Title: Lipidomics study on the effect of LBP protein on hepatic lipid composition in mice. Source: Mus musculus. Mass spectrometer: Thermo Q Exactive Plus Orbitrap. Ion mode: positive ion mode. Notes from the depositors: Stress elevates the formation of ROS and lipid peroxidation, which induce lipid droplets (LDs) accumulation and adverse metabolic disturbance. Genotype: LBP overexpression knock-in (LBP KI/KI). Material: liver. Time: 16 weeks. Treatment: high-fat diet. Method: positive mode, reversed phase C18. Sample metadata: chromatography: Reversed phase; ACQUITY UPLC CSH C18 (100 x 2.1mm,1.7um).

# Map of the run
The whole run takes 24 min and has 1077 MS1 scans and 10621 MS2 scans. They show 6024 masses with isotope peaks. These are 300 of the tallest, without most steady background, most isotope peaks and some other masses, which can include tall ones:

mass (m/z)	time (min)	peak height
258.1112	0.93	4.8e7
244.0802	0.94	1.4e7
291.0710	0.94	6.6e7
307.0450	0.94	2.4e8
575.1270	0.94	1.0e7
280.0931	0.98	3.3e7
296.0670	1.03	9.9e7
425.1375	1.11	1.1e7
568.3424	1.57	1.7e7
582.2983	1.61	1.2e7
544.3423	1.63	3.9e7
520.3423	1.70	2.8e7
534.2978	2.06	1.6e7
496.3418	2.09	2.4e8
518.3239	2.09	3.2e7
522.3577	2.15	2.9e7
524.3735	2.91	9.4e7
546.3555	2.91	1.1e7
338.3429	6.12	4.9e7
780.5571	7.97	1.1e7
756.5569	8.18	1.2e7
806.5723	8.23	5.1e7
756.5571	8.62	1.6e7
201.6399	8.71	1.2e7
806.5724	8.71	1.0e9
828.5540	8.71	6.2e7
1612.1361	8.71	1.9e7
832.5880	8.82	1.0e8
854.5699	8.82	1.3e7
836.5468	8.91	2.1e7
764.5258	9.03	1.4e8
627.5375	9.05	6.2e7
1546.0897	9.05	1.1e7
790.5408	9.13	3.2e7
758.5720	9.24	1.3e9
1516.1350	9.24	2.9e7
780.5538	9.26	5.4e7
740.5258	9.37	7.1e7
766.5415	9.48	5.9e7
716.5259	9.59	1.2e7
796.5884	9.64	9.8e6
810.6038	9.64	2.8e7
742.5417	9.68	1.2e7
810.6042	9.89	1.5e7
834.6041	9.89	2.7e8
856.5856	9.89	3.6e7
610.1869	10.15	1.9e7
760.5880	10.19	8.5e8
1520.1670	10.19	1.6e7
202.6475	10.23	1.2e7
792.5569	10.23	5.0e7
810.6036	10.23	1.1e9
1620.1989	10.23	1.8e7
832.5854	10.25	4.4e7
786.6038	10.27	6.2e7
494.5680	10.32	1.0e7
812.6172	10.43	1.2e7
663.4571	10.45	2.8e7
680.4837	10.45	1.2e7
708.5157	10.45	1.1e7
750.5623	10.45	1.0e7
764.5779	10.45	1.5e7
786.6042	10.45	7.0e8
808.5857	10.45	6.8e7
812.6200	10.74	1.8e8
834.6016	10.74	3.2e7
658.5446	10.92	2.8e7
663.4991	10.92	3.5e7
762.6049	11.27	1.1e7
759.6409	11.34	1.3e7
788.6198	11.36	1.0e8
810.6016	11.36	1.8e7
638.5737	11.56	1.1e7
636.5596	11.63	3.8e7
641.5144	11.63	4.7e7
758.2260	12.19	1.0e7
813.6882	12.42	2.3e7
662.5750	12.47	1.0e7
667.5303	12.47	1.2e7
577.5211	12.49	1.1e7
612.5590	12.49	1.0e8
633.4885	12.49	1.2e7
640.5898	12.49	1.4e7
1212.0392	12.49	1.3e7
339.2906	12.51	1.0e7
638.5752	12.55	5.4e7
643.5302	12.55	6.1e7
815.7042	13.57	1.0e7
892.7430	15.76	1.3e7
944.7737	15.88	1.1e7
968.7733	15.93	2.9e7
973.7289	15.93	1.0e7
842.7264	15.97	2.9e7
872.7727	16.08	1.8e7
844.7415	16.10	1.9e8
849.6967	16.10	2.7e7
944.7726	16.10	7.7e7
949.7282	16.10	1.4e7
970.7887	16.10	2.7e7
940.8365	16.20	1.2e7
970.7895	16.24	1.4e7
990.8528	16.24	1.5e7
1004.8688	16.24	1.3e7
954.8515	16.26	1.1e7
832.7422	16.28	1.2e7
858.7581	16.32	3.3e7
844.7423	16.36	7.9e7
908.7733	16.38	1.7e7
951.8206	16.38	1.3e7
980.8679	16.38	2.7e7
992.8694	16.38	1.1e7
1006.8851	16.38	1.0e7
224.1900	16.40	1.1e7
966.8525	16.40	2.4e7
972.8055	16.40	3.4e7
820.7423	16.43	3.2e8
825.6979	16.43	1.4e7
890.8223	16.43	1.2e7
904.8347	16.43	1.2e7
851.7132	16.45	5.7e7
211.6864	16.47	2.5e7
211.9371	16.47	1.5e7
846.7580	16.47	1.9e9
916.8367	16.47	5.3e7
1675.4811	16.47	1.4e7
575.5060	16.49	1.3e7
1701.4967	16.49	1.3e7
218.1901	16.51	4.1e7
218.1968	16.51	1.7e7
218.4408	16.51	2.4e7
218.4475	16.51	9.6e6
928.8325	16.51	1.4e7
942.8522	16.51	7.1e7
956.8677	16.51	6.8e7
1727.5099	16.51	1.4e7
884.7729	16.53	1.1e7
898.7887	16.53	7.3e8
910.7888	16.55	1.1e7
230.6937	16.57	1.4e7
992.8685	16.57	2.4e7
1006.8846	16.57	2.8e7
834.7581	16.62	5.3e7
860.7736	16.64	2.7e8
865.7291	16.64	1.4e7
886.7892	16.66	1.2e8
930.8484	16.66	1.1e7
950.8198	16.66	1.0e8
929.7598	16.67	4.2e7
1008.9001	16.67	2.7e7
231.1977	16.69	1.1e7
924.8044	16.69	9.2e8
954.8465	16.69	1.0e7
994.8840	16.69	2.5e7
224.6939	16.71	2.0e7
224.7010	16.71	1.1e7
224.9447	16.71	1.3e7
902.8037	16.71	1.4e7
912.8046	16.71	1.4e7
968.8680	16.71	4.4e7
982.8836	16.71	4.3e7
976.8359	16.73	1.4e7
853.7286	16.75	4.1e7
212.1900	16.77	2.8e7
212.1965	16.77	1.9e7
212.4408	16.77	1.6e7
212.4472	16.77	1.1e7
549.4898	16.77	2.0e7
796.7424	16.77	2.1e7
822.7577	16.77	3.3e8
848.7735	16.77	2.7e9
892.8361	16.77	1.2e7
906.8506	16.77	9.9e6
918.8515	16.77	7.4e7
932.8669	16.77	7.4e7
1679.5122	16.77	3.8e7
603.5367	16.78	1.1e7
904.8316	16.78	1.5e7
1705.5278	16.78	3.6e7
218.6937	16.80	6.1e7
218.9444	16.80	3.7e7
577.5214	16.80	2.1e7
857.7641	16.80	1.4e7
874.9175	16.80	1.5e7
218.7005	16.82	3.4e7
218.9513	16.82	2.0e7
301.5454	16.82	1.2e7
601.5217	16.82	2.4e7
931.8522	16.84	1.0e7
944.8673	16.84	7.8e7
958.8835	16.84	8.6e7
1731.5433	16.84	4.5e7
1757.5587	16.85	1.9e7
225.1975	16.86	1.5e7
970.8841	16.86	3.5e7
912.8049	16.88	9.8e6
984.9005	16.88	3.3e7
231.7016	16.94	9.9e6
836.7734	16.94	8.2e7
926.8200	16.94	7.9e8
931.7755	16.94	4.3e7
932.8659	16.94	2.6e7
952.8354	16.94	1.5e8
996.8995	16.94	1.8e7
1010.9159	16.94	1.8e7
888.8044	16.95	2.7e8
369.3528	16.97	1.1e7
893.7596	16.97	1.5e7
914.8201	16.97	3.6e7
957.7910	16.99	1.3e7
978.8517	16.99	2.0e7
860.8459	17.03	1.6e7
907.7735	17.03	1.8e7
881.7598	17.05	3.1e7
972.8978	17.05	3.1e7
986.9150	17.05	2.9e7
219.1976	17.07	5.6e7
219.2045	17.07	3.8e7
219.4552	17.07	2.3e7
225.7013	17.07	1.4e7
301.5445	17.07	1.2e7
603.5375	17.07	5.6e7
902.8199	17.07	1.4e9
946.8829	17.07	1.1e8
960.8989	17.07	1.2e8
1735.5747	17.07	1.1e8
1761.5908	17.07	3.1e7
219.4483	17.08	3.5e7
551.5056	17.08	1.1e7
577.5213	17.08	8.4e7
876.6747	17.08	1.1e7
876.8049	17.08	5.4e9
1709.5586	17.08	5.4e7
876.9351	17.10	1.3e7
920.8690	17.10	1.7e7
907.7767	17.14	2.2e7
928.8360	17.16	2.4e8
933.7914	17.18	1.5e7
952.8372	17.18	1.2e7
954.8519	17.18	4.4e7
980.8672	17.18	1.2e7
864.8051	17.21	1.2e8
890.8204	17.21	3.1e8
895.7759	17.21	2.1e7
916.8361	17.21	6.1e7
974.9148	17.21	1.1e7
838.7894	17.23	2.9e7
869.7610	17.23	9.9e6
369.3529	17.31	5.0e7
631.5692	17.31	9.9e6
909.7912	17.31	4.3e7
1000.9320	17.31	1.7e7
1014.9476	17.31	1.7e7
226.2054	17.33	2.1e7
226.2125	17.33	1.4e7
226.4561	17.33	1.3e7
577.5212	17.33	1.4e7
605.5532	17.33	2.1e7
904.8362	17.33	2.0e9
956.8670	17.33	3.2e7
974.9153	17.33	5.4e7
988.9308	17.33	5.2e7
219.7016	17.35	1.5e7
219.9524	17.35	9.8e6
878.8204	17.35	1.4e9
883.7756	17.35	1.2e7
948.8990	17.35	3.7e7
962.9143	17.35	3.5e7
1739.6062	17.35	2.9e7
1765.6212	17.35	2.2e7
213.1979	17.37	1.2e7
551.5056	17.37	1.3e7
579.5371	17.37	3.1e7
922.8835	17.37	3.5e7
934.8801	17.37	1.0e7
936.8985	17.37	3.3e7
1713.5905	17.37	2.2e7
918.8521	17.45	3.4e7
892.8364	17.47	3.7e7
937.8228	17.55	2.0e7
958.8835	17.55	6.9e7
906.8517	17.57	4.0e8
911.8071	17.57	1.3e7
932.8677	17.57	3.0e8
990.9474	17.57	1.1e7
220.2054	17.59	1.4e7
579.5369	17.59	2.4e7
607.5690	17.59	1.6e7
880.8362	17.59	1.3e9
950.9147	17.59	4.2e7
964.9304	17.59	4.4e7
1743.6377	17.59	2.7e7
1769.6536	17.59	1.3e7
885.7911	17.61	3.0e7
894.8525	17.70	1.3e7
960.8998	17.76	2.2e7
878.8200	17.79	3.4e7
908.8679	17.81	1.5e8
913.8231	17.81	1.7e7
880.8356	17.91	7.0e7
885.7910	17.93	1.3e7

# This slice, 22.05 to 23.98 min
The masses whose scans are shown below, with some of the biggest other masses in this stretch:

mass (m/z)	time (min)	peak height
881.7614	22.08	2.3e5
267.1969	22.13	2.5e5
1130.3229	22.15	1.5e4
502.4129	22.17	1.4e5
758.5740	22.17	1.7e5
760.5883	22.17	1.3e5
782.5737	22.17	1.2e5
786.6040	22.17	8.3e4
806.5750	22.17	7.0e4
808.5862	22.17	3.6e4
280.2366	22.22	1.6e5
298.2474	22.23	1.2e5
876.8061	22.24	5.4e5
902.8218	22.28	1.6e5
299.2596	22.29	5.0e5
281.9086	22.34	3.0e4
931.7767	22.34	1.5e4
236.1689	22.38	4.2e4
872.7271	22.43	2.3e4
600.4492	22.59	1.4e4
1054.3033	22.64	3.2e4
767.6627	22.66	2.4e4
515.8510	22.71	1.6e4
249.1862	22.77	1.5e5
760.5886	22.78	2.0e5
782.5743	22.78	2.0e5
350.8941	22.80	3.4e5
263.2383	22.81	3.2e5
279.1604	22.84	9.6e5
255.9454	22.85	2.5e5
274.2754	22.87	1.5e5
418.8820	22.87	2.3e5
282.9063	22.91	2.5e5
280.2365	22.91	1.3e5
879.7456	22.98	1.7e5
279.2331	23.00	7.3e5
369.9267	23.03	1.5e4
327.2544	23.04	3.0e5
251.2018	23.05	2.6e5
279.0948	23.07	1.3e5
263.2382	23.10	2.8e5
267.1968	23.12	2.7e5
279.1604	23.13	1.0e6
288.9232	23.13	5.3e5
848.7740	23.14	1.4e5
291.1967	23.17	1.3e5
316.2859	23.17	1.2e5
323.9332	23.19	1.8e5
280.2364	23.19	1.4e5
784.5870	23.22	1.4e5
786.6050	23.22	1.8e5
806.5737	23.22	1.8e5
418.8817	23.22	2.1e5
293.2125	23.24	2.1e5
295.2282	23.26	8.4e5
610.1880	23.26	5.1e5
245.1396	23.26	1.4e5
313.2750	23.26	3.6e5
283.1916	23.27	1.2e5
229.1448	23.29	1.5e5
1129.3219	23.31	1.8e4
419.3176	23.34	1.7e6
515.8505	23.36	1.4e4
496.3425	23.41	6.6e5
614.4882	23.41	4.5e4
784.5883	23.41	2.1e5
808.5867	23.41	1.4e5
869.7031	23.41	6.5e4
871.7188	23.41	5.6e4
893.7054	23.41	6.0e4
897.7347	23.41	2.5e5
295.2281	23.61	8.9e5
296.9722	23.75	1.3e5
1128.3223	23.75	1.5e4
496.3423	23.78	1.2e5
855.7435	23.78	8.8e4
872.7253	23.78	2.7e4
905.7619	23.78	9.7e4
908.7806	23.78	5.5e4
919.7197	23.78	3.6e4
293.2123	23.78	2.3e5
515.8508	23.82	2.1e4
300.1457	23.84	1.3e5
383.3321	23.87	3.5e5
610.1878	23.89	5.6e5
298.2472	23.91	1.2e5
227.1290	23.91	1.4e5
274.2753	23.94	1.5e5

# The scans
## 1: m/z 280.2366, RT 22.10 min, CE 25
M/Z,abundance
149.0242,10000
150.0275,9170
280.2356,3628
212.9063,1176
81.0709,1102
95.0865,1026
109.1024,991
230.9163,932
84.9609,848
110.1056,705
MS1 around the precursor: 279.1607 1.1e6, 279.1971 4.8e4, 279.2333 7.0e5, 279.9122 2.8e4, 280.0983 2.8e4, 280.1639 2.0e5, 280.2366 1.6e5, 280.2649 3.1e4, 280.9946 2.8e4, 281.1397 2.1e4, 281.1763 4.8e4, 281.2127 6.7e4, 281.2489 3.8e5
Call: Composition C18H31O2+; not identified further. What was isolated is the M+1 isotope of that ion. The spectrum may be mixed.

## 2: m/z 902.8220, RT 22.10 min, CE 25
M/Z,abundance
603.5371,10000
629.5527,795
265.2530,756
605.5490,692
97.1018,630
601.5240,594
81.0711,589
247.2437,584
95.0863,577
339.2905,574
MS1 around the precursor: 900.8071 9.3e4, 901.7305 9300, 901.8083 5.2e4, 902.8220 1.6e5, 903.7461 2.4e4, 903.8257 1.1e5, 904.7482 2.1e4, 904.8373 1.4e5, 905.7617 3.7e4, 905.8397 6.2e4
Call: Level 3: TG 54:3 | C57H104O6 | [M+NH4]+. Sum composition; the individual chains are not resolved.
Fragment ions:
81.0711 C6H9+
95.0863 C7H11+
97.1018 C7H13+
247.2437 C18H31+
601.5240 C39H69O4+

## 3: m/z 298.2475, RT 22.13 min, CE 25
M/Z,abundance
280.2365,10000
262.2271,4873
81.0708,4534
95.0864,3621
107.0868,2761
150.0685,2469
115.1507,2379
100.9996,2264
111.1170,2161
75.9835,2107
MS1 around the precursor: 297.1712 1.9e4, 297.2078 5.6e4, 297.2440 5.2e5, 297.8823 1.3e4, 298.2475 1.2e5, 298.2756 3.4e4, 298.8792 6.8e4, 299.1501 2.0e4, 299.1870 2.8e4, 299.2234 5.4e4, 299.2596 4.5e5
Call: Composition C18H33O3+; not identified further. What was isolated is the M+1 isotope of that ion.

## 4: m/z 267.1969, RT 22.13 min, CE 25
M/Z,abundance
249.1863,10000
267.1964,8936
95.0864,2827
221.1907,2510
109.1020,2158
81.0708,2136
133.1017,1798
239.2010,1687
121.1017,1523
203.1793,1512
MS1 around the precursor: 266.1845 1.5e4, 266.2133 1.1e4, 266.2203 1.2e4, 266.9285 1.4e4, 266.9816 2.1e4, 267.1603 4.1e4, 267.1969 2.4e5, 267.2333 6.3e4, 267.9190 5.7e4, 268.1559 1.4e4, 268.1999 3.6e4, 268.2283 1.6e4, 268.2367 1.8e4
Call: Composition C16H27O3+; not identified further. Confidence 1.00.
Fragment ions:
81.0708 C6H9+ (loss of C10H18O3)
95.0864 C7H11+ (loss of C9H16O3)
109.1020 C8H13+ (loss of C8H14O3)
133.1017 C10H13+ (loss of C6H14O3)
249.1863 C16H25O2+ (loss of H2O)
267.1964 C16H27O3+ precursor

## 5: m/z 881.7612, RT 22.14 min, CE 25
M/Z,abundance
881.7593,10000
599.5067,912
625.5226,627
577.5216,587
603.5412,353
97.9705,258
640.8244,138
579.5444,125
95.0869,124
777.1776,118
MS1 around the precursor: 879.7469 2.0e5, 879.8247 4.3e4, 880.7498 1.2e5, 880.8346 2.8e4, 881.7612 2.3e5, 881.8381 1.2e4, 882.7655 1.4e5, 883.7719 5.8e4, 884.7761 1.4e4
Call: Likely formula C55H102O6 ([M+Na]+, ion C55H102NaO6+). Confidence 0.95. Likely class: Glycerolipids.
Fragment ions:
95.0869 C7H11+
603.5412 C39H71O4+
625.5226 C39H70NaO4+
881.7593 C55H102NaO6+ precursor

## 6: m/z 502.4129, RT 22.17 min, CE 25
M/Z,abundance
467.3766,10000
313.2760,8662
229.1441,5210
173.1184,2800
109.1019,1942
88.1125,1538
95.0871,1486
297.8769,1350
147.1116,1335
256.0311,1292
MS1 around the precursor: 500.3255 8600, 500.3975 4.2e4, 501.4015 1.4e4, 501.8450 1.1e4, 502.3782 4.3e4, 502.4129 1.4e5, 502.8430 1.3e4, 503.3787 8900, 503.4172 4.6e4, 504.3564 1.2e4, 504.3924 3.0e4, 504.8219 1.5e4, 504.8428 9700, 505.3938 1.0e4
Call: Tentative composition C28H56NO6+.
Fragment ions:
95.0871 C7H11+
109.1019 C8H13+
173.1184 C9H17O3+
313.2760 C19H37O3+ (loss of C9H19NO3)
467.3766 C28H51O5+ (loss of H2O + NH3)

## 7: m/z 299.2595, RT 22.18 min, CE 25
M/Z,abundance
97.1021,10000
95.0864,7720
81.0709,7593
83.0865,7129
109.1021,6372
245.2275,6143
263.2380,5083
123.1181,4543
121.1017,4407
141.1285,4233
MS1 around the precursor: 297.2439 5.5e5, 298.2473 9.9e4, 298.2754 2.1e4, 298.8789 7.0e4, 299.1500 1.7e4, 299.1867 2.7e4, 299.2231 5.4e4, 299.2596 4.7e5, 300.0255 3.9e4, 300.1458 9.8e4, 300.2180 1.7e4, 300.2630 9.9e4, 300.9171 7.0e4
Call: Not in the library, but it fragments like FA 18:2 offset by +18.0106 = +H2O. (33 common, 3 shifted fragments) That gives C18H35O3+. Most simply water added: a hydrated form, or a less dehydrated ion of the same compound, position undetermined. The scaffold is a hypothesis.
Fragment ions:
81.0709 C6H9+
83.0865 C6H11+
95.0864 C7H11+
97.1021 C7H13+
109.1021 C8H13+ (loss of C10H22O3)
123.1181 C9H15+ (loss of C9H20O3)
141.1285 C9H17O+ (loss of C9H18O2)
245.2275 C18H29+ (loss of 3 H2O)

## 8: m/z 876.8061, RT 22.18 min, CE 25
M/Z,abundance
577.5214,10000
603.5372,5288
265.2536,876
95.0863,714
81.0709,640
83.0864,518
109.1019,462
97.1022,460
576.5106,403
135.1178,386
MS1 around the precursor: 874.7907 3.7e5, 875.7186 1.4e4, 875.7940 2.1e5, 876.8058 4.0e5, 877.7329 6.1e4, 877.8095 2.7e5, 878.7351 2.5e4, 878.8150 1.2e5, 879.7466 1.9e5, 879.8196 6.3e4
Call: [M+NH4]+ of TG 52:2, C55H102O6 (rule-based lipid annotation). Sum composition; the individual chains are not resolved.
Fragment ions:
81.0709 C6H9+
83.0864 C6H11+
95.0863 C7H11+
97.1022 C7H13+
109.1019 C8H13+

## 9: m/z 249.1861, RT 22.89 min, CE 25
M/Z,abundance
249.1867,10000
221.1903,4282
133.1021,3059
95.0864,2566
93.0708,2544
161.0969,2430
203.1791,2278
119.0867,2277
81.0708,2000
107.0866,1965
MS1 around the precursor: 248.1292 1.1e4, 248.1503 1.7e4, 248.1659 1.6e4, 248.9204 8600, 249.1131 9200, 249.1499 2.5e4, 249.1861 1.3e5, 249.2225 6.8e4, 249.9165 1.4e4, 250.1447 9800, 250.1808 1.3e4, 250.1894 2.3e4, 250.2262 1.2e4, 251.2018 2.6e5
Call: Composition C16H25O2+; not identified further. Confidence 1.00.
Fragment ions:
81.0708 C6H9+ (loss of C10H16O2)
93.0708 C7H9+ (loss of C9H16O2)
95.0864 C7H11+ (loss of C9H14O2)
107.0866 C8H11+ (loss of C8H14O2)
119.0867 C9H11+ (loss of C7H14O2)
133.1021 C10H13+ (loss of C6H12O2)
161.0969 C11H13O+ (loss of C5H12O)
249.1867 C16H25O2+ precursor

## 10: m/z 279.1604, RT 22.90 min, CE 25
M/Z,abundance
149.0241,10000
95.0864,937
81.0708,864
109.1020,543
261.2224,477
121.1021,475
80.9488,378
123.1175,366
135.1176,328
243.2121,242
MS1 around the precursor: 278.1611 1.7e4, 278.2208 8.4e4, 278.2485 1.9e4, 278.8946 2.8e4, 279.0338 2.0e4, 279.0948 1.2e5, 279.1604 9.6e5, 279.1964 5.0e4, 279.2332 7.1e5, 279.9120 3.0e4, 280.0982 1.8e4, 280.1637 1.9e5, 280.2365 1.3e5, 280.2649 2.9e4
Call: Likely formula C16H22O4 ([M+H]+, ion C16H23O4+). Confidence 0.96. The spectrum may be mixed.
Fragment ions:
81.0708 C6H9+ (loss of C10H14O4)
95.0864 C7H11+ (loss of C9H12O4)
109.1020 C8H13+ (loss of C8H10O4)
149.0241 C8H5O3+ (loss of C8H18O)

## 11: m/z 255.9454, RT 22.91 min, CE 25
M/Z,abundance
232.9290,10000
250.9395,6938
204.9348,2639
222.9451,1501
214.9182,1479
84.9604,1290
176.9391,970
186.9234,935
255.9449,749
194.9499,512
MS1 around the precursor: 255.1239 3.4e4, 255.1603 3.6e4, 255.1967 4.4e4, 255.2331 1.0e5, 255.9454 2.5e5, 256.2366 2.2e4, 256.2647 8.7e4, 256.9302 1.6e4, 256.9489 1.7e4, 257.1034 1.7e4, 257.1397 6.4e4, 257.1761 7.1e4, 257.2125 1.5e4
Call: Likely inorganic or metal-containing ion. Confidence 0.80.

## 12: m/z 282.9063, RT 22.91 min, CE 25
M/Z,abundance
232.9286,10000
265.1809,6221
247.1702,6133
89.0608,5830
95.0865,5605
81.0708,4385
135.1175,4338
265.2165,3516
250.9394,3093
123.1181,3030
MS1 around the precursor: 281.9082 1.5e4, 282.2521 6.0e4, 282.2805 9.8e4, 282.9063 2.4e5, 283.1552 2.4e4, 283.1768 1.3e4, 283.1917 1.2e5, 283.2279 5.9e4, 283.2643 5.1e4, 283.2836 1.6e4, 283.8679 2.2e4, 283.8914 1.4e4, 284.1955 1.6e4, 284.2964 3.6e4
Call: Fragments with one fitting formula: 81.0708 C6H9+. Formula: undetermined. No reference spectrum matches. The spectrum may be mixed.

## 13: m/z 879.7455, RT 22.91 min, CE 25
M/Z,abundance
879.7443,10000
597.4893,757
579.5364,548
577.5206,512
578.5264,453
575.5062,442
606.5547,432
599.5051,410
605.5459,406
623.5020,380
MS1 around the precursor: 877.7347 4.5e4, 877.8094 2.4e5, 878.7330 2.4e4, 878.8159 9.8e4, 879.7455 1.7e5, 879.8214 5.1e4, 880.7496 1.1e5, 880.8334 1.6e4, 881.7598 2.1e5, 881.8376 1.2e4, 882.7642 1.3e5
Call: Likely formula C55H100O6 ([M+Na]+, ion C55H100NaO6+). Confidence 0.90. Likely class: Glycerolipids. This scan alone may not settle the call.
Fragment ions:
577.5206 C35H70NaO4+
579.5364 C35H72NaO4+
597.4893 C37H66NaO4+
599.5051 C37H68NaO4+
879.7443 C55H100NaO6+ precursor

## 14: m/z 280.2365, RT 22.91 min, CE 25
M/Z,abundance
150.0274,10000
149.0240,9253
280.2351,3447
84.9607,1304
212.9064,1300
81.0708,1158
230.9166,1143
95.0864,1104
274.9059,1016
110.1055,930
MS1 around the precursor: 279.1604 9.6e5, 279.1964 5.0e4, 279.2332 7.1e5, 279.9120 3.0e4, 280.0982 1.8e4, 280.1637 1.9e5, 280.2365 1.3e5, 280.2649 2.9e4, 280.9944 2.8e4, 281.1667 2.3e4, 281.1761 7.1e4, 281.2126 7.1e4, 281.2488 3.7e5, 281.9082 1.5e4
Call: Composition C18H31O2+; not identified further. What was isolated is the M+1 isotope of that ion. The spectrum may be mixed.

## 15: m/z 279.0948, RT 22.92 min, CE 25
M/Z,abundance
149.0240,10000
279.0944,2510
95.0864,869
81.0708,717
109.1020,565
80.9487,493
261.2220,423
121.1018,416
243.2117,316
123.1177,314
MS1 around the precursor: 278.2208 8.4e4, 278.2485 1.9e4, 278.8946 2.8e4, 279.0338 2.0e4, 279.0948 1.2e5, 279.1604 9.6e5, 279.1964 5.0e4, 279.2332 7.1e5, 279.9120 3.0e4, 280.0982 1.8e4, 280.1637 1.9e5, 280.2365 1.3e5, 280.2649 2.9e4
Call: Tentative composition C18H16OP+. This spectrum alone may not be enough to confirm it. Much of the strong signal is not assigned to this ion. The spectrum may be mixed.

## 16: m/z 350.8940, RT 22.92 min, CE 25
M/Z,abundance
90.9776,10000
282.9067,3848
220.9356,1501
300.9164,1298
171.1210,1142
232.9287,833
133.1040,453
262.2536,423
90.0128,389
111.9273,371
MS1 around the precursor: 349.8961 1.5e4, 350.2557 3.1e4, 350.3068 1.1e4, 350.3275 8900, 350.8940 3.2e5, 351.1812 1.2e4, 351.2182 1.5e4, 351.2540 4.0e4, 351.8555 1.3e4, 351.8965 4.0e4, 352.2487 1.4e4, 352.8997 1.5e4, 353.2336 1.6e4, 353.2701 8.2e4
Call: Likely inorganic or metal-containing ion. Confidence 0.80.

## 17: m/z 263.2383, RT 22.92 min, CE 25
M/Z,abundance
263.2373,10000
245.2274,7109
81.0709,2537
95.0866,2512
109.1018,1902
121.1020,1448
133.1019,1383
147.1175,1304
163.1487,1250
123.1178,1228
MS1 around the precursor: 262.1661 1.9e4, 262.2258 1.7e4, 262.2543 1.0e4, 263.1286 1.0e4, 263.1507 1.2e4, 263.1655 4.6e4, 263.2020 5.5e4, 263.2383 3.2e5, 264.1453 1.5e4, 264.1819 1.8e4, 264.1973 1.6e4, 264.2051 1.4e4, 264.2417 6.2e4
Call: Losses from the precursor: H2O to 245.2274. Fragments with one fitting formula: 147.1175 C11H15+, 133.1019 C10H13+, 123.1178 C9H15+, 109.1018 C8H13+, 95.0866 C7H11+, 81.0709 C6H9+. Formula: undetermined. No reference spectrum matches.

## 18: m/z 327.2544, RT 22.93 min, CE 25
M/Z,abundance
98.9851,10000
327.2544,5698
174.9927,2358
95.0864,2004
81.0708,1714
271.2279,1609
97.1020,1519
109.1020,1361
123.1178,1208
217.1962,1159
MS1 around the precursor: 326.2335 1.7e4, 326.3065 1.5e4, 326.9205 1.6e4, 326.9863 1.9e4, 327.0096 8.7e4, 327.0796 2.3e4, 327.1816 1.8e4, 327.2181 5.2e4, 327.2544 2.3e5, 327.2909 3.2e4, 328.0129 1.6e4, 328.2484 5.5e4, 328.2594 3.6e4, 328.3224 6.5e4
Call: Composition C19H35O4+; not identified further. This scan alone may not settle the call. The spectrum may be mixed.

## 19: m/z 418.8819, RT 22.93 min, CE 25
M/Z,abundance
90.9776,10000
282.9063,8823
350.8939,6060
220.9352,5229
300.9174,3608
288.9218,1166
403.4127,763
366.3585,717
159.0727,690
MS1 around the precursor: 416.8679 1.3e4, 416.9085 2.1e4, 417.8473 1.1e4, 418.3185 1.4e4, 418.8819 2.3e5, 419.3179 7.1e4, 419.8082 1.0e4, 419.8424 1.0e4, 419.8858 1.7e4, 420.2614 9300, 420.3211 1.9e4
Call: Likely inorganic or metal-containing ion. Confidence 0.80.

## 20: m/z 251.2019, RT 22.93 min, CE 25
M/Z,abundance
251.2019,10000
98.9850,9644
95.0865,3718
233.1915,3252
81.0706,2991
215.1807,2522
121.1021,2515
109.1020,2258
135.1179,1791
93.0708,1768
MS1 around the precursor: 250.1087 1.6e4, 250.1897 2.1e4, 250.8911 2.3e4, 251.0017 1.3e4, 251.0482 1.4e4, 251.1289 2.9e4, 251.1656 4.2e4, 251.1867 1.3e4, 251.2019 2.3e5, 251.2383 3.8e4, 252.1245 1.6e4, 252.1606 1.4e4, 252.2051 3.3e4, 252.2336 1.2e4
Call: Composition C16H27O2+; not identified further. Confidence 1.00.
Fragment ions:
81.0706 C6H9+ (loss of C10H18O2)
93.0708 C7H9+ (loss of C9H18O2)
95.0865 C7H11+ (loss of C9H16O2)
109.1020 C8H13+ (loss of C8H14O2)
135.1179 C10H15+ (loss of C6H12O2)
215.1807 C16H23+ (loss of 2 H2O)
233.1915 C16H25O+ (loss of H2O)
251.2019 C16H27O2+ precursor

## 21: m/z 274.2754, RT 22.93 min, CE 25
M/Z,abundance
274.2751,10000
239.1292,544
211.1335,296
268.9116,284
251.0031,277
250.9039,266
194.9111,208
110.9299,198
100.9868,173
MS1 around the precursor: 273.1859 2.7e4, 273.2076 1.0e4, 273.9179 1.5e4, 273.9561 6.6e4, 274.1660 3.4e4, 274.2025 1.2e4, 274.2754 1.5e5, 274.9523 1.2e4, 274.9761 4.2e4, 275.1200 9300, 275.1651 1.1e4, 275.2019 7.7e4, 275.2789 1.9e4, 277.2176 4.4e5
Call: Tentative composition C16H36NO2+. This scan alone may not settle the call.

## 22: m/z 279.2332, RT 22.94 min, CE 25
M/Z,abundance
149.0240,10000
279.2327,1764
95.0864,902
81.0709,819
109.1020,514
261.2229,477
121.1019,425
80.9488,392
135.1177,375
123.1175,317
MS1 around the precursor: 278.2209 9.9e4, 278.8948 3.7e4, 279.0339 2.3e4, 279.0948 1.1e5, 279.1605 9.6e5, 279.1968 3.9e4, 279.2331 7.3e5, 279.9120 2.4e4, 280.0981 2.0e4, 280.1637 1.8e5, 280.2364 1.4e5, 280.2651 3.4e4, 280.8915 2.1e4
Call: Composition C18H31O2+; not identified further. Much of the strong signal is not assigned to this ion. The spectrum may be mixed.

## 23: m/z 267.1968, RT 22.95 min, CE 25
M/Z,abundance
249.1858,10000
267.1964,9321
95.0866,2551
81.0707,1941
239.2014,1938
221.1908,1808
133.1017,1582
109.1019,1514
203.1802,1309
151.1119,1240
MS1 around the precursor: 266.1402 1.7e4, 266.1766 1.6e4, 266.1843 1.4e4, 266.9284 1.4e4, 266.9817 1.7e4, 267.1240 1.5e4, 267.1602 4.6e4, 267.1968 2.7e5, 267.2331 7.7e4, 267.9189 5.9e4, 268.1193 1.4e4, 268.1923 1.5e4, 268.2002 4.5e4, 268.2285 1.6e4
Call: Composition C16H27O3+; not identified further.

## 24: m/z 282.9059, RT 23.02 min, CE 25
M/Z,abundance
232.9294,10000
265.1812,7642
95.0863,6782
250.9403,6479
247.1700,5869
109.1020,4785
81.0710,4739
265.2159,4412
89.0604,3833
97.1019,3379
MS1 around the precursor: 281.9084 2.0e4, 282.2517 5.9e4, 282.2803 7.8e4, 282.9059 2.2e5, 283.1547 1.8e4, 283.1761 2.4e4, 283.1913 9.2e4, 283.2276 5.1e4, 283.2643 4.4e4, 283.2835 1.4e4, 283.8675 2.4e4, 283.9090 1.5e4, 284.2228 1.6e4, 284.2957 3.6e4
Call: Fragments with one fitting formula: 81.0710 C6H9+. Formula: undetermined. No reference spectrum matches. The spectrum may be mixed.

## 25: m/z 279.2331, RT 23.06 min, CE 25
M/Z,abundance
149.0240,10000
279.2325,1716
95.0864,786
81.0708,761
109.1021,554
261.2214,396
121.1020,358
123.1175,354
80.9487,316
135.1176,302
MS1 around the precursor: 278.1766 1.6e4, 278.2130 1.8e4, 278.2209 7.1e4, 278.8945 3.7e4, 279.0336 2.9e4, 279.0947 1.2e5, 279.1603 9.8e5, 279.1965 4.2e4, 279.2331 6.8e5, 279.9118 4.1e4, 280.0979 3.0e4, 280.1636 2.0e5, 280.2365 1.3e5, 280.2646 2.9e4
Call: Composition C18H31O2+; not identified further. Much of the strong signal is not assigned to this ion. The spectrum may be mixed.

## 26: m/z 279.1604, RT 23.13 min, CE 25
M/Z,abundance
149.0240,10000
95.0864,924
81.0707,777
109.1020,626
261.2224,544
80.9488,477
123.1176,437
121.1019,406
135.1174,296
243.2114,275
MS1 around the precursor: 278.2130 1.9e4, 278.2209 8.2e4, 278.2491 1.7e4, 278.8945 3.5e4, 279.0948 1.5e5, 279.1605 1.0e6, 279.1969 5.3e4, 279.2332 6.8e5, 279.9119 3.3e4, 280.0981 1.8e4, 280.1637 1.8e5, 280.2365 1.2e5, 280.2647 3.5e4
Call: Likely formula C16H22O4 ([M+H]+, ion C16H23O4+). Confidence 0.96. Likely class: Benzene and substituted derivatives.
Fragment ions:
81.0707 C6H9+ (loss of C10H14O4)
95.0864 C7H11+ (loss of C9H12O4)
109.1020 C8H13+ (loss of C8H10O4)
123.1176 C9H15+ (loss of C7H8O4)
149.0240 C8H5O3+ (loss of C8H18O)

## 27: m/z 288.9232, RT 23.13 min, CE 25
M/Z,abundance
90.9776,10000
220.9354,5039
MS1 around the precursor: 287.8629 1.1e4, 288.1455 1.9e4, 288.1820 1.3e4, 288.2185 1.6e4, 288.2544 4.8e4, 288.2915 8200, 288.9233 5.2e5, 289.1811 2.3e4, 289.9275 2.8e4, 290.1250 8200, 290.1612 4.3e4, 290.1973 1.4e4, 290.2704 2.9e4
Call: Likely inorganic or metal-containing ion. Confidence 0.80.

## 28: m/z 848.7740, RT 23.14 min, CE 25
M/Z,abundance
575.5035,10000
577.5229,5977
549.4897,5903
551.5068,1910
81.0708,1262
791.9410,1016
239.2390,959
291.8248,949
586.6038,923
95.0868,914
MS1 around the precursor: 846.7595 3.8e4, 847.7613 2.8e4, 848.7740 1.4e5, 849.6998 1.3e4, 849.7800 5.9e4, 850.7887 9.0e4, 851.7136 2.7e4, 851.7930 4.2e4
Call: Composition C53H102NO6+; not identified further.

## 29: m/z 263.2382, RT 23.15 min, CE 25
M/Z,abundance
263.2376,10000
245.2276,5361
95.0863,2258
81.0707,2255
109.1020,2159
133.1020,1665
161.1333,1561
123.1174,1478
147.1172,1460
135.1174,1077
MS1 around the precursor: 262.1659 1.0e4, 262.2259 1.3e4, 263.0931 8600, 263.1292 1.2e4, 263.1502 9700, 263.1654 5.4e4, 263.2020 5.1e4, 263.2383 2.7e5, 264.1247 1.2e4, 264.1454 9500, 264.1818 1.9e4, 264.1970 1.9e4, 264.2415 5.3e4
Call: A weak lead: FA 18:2, C18H32O2, [M+H-H2O]+. Confidence 0.68.
Fragment ions:
81.0707 C6H9+ (loss of C12H22O)
95.0863 C7H11+ (loss of C11H20O)
109.1020 C8H13+ (loss of C10H18O)
123.1174 C9H15+ (loss of C9H16O)
133.1020 C10H13+ (loss of C8H18O)
135.1174 C10H15+ (loss of C8H16O)
147.1172 C11H15+ (loss of C7H16O)
161.1333 C12H17+ (loss of C6H14O)
245.2276 C18H29+ (loss of H2O)
263.2376 C18H31O+ precursor

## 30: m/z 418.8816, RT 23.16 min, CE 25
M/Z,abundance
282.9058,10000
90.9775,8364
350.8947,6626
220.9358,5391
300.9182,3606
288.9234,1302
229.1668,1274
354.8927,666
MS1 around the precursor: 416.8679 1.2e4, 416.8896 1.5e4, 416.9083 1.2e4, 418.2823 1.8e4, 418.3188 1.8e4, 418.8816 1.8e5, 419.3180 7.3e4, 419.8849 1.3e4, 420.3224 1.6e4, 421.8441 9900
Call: Likely inorganic or metal-containing ion. Confidence 0.80.

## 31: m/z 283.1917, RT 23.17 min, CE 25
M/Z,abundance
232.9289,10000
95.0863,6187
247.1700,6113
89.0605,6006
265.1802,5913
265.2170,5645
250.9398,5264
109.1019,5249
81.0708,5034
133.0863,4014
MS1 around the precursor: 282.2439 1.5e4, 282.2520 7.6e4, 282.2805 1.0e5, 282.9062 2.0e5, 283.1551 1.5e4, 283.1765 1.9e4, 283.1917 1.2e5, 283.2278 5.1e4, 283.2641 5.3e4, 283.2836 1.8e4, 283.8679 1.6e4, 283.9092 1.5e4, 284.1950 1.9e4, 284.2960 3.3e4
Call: Composition C16H27O4+; not identified further. Confidence 0.99. The spectrum may be mixed.
Fragment ions:
81.0708 C6H9+
95.0863 C7H11+ (loss of C9H16O4)
109.1019 C8H13+ (loss of C8H14O4)

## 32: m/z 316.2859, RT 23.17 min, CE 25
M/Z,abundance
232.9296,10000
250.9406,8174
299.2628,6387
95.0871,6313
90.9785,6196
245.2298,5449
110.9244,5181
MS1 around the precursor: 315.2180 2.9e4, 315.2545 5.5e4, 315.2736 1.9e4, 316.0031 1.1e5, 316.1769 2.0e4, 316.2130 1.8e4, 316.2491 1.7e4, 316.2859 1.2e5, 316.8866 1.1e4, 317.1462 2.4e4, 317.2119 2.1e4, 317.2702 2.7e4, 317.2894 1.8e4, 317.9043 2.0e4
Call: Tentative composition C18H38NO3+. Much of the strong signal is not assigned to this ion. The spectrum may be mixed.

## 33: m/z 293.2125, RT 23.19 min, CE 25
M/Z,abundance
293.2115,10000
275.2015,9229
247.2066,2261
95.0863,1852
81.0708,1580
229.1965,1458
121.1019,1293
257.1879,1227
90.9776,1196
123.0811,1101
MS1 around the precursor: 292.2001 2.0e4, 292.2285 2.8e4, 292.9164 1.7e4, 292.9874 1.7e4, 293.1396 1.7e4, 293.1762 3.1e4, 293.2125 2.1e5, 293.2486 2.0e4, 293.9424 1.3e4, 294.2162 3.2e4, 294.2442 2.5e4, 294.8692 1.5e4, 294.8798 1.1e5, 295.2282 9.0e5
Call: Losses from the precursor: CH2O2 to 247.2066, CH2O2 + H2O to 229.1965. Fragments with one fitting formula: 95.0863 C7H11+, 81.0708 C6H9+. Formula: undetermined. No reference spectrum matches.

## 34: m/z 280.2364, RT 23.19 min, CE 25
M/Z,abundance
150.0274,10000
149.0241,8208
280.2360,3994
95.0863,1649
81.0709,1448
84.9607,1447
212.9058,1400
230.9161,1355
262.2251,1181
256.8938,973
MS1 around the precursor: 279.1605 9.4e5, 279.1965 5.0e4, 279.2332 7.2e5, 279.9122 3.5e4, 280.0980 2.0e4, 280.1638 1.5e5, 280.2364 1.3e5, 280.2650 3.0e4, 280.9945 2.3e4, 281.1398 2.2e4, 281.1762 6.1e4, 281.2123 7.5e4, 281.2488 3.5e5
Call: Composition C18H31O2+; not identified further. What was isolated is the M+1 isotope of that ion. The spectrum may be mixed.

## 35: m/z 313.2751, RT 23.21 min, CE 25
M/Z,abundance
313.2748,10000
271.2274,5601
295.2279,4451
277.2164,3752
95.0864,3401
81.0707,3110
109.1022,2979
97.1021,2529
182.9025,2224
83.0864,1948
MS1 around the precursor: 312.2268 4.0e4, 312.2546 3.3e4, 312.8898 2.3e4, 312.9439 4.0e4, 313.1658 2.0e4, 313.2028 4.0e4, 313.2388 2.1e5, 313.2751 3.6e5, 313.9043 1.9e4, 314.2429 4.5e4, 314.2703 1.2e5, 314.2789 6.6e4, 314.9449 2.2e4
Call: Composition C19H37O3+; not identified further. Possibly formed in the source. The spectrum may be mixed.

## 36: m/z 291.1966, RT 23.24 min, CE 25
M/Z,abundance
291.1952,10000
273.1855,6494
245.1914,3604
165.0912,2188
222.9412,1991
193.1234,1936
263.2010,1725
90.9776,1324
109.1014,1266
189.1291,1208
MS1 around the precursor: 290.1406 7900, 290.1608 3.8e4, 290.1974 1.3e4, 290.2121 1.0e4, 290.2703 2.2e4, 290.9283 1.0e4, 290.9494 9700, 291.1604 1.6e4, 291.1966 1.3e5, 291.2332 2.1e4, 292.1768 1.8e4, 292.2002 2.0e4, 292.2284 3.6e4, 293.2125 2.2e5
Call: Losses from the precursor: CH2O2 to 245.1914. Formula: undetermined. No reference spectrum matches.

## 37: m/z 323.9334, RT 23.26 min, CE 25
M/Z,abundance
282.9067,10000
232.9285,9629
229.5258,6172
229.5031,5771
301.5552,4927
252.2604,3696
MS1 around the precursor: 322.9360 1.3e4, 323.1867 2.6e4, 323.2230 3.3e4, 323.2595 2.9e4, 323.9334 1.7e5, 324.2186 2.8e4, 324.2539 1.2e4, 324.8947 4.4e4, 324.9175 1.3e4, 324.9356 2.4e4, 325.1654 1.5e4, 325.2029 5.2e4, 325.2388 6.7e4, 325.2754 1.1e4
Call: Likely inorganic or metal-containing ion. This scan alone may not settle the call. Confidence 0.78.

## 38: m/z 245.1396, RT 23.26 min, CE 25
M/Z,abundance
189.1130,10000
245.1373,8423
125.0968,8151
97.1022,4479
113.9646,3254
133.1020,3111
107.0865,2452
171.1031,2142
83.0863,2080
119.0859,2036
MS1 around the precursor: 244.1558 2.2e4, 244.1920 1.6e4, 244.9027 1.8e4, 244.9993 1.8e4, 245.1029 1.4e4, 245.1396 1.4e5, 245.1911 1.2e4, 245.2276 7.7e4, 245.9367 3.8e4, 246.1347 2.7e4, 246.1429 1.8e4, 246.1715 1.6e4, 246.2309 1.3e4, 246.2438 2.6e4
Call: Tentative formulas, best first: C12H21O5+, score 0.89. If right, neutral C12H20O5, [M+H]+. Assuming C12H21O5+: fragment formulas: 189.1130 C9H17O4+, 171.1031 C9H15O3+, 133.1020 C10H13+, 125.0968 C8H13O+, 119.0859 C9H11+, 107.0865 C8H11+, 97.1022 C7H13+, 83.0863 C6H11+. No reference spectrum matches. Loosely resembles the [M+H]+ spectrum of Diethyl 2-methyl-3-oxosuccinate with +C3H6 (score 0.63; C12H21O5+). The spectrum may be mixed.

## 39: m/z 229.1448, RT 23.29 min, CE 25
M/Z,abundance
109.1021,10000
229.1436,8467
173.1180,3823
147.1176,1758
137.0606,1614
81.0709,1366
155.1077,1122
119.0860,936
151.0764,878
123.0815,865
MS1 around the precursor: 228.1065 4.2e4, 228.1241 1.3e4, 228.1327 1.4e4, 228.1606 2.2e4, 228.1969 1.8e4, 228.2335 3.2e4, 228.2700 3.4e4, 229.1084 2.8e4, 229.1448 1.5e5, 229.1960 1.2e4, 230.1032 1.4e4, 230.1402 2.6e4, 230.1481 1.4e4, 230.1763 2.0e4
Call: Tentative formulas, best first: C12H21O4+, score 0.78. If right, neutral C12H20O4, [M+H]+. Assuming C12H21O4+: assigned ions: 173.1180 C9H17O3+, 155.1077 C9H15O2+, 151.0764 C9H11O2+, 147.1176 C11H15+, 123.0815 C8H11O+, 119.0860 C9H11+, 109.1021 C8H13+, 81.0709 C6H9+. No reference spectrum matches.

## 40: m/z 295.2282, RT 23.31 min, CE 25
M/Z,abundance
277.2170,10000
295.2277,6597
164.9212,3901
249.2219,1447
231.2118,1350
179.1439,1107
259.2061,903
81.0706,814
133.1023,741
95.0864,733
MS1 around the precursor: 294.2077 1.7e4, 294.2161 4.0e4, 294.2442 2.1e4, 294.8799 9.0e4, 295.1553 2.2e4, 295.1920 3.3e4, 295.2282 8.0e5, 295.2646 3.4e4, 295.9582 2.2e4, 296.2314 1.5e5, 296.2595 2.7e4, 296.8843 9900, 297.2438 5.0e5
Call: Likely formula C18H30O3 ([M+H]+, ion C18H31O3+).

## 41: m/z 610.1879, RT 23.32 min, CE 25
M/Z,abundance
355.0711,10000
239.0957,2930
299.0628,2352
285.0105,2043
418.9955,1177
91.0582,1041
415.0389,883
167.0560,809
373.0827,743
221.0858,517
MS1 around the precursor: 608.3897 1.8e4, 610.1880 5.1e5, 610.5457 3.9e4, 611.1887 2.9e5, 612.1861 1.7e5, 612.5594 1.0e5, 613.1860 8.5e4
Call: Likely siloxane background ion. Confidence 0.95.

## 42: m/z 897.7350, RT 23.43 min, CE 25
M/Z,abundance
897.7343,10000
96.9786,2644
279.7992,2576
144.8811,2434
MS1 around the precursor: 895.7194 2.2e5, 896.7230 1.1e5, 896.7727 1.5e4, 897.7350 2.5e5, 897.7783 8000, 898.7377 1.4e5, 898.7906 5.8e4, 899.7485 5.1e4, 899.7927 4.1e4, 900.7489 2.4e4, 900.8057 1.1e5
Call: Composition C55H102KO6+; not identified further. Another ion of the same compound would help confirm this.

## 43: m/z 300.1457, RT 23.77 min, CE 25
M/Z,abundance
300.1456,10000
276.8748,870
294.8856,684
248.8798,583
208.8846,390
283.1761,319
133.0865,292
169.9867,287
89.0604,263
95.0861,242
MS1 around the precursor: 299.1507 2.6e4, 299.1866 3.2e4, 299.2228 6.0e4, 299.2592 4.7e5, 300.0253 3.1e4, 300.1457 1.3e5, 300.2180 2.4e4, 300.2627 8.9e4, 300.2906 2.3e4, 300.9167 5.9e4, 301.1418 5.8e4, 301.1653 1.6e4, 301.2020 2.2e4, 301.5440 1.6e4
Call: Tentative composition C14H22NO6+. This spectrum alone may not be enough to confirm it. The spectrum may be mixed.

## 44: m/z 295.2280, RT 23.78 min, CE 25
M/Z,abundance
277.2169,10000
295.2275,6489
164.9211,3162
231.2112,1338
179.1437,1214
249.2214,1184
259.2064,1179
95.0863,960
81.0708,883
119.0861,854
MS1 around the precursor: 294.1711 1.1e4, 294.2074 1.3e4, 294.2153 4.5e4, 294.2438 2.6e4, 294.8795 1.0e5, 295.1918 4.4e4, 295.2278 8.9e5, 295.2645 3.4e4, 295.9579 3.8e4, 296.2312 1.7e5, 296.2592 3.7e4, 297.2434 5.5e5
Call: Composition C18H31O3+; not identified further.

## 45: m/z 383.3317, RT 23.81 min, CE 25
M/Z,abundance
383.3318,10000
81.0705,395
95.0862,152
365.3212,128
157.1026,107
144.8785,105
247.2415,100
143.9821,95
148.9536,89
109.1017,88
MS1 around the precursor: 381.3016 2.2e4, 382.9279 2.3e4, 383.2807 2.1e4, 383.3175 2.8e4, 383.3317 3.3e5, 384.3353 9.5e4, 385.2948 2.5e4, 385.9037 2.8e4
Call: Likely formula C27H42O ([M+H]+, ion C27H43O+). Confidence 0.79. Likely class: Steroids and steroid derivatives.
Fragment ions:
81.0705 C6H9+
95.0862 C7H11+
109.1017 C8H13+
157.1026 C12H13+
383.3318 C27H43O+ precursor
Candidates, with the chance of each:
3,5-cholestadien-7-one, CC(C)CCCC(C)C1CCC2C3C(=O)C=C4C=CCCC4(C)C3CCC12C as [M+H]+, p=51%
CC(C)CCCC(C)C1CCC2C3=CC=C4CC(=O)CCC4(C)C3CCC21C as [M+H]+, p=13%
7-Oxocholesterol, CC(C)CCCC(C)C1CCC2C3C(=O)C=C4CC(O)CCC4(C)C3CCC12C as [M+H-H2O]+, p=4%
CC(C)CCCC(C)C1CCC2C3C(C=O)=C4C=CCCC4(C)C3CCC12C as [M+H]+, p=4%
something else, p=28%

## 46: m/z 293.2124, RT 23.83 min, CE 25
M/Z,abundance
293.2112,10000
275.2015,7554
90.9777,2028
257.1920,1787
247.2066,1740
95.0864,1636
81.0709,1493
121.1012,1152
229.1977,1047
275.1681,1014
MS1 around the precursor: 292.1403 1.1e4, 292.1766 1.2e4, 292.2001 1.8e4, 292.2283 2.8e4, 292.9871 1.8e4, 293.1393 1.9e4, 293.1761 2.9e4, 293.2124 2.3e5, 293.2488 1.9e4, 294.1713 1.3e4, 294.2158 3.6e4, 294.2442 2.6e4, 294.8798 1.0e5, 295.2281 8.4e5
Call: Losses from the precursor: 2 H2O to 257.1920, CH2O2 to 247.2066, CH2O2 + H2O to 229.1977. Fragments with one fitting formula: 95.0864 C7H11+, 81.0709 C6H9+. Formula: undetermined. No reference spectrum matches.

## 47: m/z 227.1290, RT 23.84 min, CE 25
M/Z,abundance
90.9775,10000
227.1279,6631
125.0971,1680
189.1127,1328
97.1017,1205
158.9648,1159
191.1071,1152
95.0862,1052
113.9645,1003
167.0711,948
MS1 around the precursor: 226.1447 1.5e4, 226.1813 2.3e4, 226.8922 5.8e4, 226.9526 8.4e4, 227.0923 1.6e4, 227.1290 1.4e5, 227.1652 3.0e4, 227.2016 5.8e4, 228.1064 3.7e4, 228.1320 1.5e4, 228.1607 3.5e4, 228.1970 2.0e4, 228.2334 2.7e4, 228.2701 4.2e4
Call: Fragments with one fitting formula: 125.0971 C8H13O+, 97.1017 C7H13+, 95.0862 C7H11+. Formula: undetermined. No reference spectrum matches. The spectrum may be mixed.

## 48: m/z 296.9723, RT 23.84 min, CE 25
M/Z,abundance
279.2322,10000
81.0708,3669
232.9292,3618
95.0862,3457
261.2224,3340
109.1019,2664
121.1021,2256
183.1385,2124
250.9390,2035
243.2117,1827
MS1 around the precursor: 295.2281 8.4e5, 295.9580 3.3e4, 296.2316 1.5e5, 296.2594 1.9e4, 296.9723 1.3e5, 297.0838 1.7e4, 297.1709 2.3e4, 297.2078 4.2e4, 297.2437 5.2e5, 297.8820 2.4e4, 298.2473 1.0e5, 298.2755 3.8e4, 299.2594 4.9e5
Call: Fragments with one fitting formula: 95.0862 C7H11+, 81.0708 C6H9+. Formula: undetermined. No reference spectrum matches. The spectrum may be mixed.

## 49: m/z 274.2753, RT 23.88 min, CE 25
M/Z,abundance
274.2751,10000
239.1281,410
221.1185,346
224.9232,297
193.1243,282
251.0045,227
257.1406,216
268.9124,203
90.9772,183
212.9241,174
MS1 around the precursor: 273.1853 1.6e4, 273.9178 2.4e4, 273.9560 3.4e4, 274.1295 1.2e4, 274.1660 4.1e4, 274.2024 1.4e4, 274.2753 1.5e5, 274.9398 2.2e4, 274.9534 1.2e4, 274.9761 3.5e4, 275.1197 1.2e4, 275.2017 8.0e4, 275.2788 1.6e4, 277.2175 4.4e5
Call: Tentative composition C16H36NO2+.

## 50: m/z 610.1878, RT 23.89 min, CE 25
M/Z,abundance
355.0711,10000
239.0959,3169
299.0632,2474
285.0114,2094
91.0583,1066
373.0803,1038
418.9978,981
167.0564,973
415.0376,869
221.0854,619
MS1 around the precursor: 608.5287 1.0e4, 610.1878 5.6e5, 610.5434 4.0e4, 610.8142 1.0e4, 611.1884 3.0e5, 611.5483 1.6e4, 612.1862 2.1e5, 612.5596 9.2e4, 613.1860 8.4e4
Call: Likely siloxane background ion. Confidence 0.95.

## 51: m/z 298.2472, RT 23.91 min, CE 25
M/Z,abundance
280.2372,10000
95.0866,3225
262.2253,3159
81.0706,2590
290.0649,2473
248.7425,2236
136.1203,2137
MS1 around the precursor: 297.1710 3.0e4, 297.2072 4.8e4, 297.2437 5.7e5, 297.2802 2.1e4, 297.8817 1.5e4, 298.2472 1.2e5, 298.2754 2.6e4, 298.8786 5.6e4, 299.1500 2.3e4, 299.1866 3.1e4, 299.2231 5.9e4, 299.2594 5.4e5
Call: Composition C18H33O3+; not identified further. What was isolated is the M+1 isotope of that ion.

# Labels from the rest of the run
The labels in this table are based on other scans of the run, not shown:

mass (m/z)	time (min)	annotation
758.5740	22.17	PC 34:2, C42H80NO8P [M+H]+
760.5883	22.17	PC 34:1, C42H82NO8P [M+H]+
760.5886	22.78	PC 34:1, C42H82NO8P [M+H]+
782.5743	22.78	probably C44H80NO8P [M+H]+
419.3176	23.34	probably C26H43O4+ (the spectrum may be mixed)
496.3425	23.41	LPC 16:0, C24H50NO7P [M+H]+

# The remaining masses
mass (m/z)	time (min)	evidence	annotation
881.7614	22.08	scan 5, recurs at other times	probably C55H102O6 [M+Na]+ (perhaps background, or a peak's tail)
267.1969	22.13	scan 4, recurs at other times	C16H27O3+ (perhaps background, or a peak's tail)
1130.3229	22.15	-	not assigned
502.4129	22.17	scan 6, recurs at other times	tentatively C28H56NO6+ (perhaps background, or a peak's tail)
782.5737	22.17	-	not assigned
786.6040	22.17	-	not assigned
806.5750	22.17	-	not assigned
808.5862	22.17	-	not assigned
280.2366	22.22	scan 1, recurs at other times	perhaps an isotope peak of C18H31O2+ (perhaps background, or a peak's tail)
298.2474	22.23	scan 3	perhaps an isotope peak of C18H33O3+
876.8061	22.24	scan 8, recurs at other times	TG 52:2, C55H102O6 [M+NH4]+ (perhaps background, or a peak's tail)
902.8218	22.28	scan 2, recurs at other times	TG 54:3, C57H104O6 [M+NH4]+ (perhaps background, or a peak's tail)
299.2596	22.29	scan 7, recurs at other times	C18H35O3+ (perhaps background, or a peak's tail)
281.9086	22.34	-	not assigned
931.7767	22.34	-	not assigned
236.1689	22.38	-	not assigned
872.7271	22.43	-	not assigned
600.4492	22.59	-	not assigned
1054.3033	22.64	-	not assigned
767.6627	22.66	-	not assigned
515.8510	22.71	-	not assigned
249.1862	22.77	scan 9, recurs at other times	C16H25O2+ (perhaps background, or a peak's tail)
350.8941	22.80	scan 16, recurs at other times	probably an inorganic or metal-containing ion (perhaps background, or a peak's tail)
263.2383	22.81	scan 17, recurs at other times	not assigned (perhaps background, or a peak's tail)
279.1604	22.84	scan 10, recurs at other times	probably C16H22O4 [M+H]+ (the spectrum may be mixed) (perhaps background, or a peak's tail)
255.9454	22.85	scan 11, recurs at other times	probably an inorganic or metal-containing ion (perhaps background, or a peak's tail)
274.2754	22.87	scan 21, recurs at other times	tentatively C16H36NO2+ (perhaps background, or a peak's tail)
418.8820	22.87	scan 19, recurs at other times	probably an inorganic or metal-containing ion (perhaps background, or a peak's tail)
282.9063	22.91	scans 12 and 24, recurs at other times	not assigned (perhaps background, or a peak's tail)
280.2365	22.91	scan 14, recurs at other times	perhaps an isotope peak of C18H31O2+ (perhaps background, or a peak's tail)
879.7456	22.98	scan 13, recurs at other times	probably C55H100O6 [M+Na]+ (perhaps background, or a peak's tail)
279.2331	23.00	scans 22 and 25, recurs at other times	probably C18H31O2+ (the spectrum may be mixed) (perhaps background, or a peak's tail)
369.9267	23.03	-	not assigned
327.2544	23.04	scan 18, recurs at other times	probably C19H35O4+ (the spectrum may be mixed) (perhaps background, or a peak's tail)
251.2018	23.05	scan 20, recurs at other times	C16H27O2+ (perhaps background, or a peak's tail)
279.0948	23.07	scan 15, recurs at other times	tentatively C18H16OP+ (the spectrum may be mixed) (perhaps background, or a peak's tail)
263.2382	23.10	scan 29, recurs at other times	tentatively FA 18:2, C18H32O2 [M+H-H2O]+ (perhaps background, or a peak's tail)
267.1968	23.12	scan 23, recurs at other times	probably C16H27O3+ (perhaps background, or a peak's tail)
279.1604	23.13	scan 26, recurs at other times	probably C16H22O4 [M+H]+ (perhaps background, or a peak's tail)
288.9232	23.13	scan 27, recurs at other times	probably an inorganic or metal-containing ion (perhaps background, or a peak's tail)
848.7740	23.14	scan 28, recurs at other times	probably C53H102NO6+ (perhaps background, or a peak's tail)
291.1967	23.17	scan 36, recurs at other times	not assigned (perhaps background, or a peak's tail)
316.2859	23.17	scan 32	tentatively C18H38NO3+ (the spectrum may be mixed)
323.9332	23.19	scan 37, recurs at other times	probably an inorganic or metal-containing ion (perhaps background, or a peak's tail)
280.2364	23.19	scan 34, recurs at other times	perhaps an isotope peak of C18H31O2+ (perhaps background, or a peak's tail)
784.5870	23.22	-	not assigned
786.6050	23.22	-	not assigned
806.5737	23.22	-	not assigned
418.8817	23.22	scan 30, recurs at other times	probably an inorganic or metal-containing ion (perhaps background, or a peak's tail)
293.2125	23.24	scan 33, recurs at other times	not assigned (perhaps background, or a peak's tail)
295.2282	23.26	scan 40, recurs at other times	probably C18H30O3 [M+H]+ (perhaps background, or a peak's tail)
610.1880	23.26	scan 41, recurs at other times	probably a siloxane background ion (perhaps background, or a peak's tail)
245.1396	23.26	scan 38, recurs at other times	not assigned (perhaps background, or a peak's tail)
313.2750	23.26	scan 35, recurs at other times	probably C19H37O3+ (the spectrum may be mixed) (perhaps background, or a peak's tail)
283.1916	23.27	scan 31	C16H27O4+ (the spectrum may be mixed)
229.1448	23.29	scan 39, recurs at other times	not assigned (perhaps background, or a peak's tail)
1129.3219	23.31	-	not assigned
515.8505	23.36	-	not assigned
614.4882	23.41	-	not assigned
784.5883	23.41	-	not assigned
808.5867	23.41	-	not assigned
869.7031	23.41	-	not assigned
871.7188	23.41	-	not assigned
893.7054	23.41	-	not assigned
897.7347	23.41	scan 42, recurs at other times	probably C55H102KO6+ (perhaps background, or a peak's tail)
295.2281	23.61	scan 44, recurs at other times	probably C18H31O3+ (perhaps background, or a peak's tail)
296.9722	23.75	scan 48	not assigned
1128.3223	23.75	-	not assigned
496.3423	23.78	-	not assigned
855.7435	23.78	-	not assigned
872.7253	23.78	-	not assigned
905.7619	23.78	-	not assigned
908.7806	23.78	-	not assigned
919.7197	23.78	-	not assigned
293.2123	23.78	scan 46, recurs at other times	not assigned (perhaps background, or a peak's tail)
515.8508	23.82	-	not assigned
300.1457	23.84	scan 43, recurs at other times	tentatively C14H22NO6+ (the spectrum may be mixed) (perhaps background, or a peak's tail)
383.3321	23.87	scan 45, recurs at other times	probably C27H42O [M+H]+ (perhaps background, or a peak's tail)
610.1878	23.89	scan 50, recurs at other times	probably a siloxane background ion (perhaps background, or a peak's tail)
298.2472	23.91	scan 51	perhaps an isotope peak of C18H33O3+
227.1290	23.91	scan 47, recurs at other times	not assigned (perhaps background, or a peak's tail)
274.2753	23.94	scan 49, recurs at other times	tentatively C16H36NO2+ (perhaps background, or a peak's tail)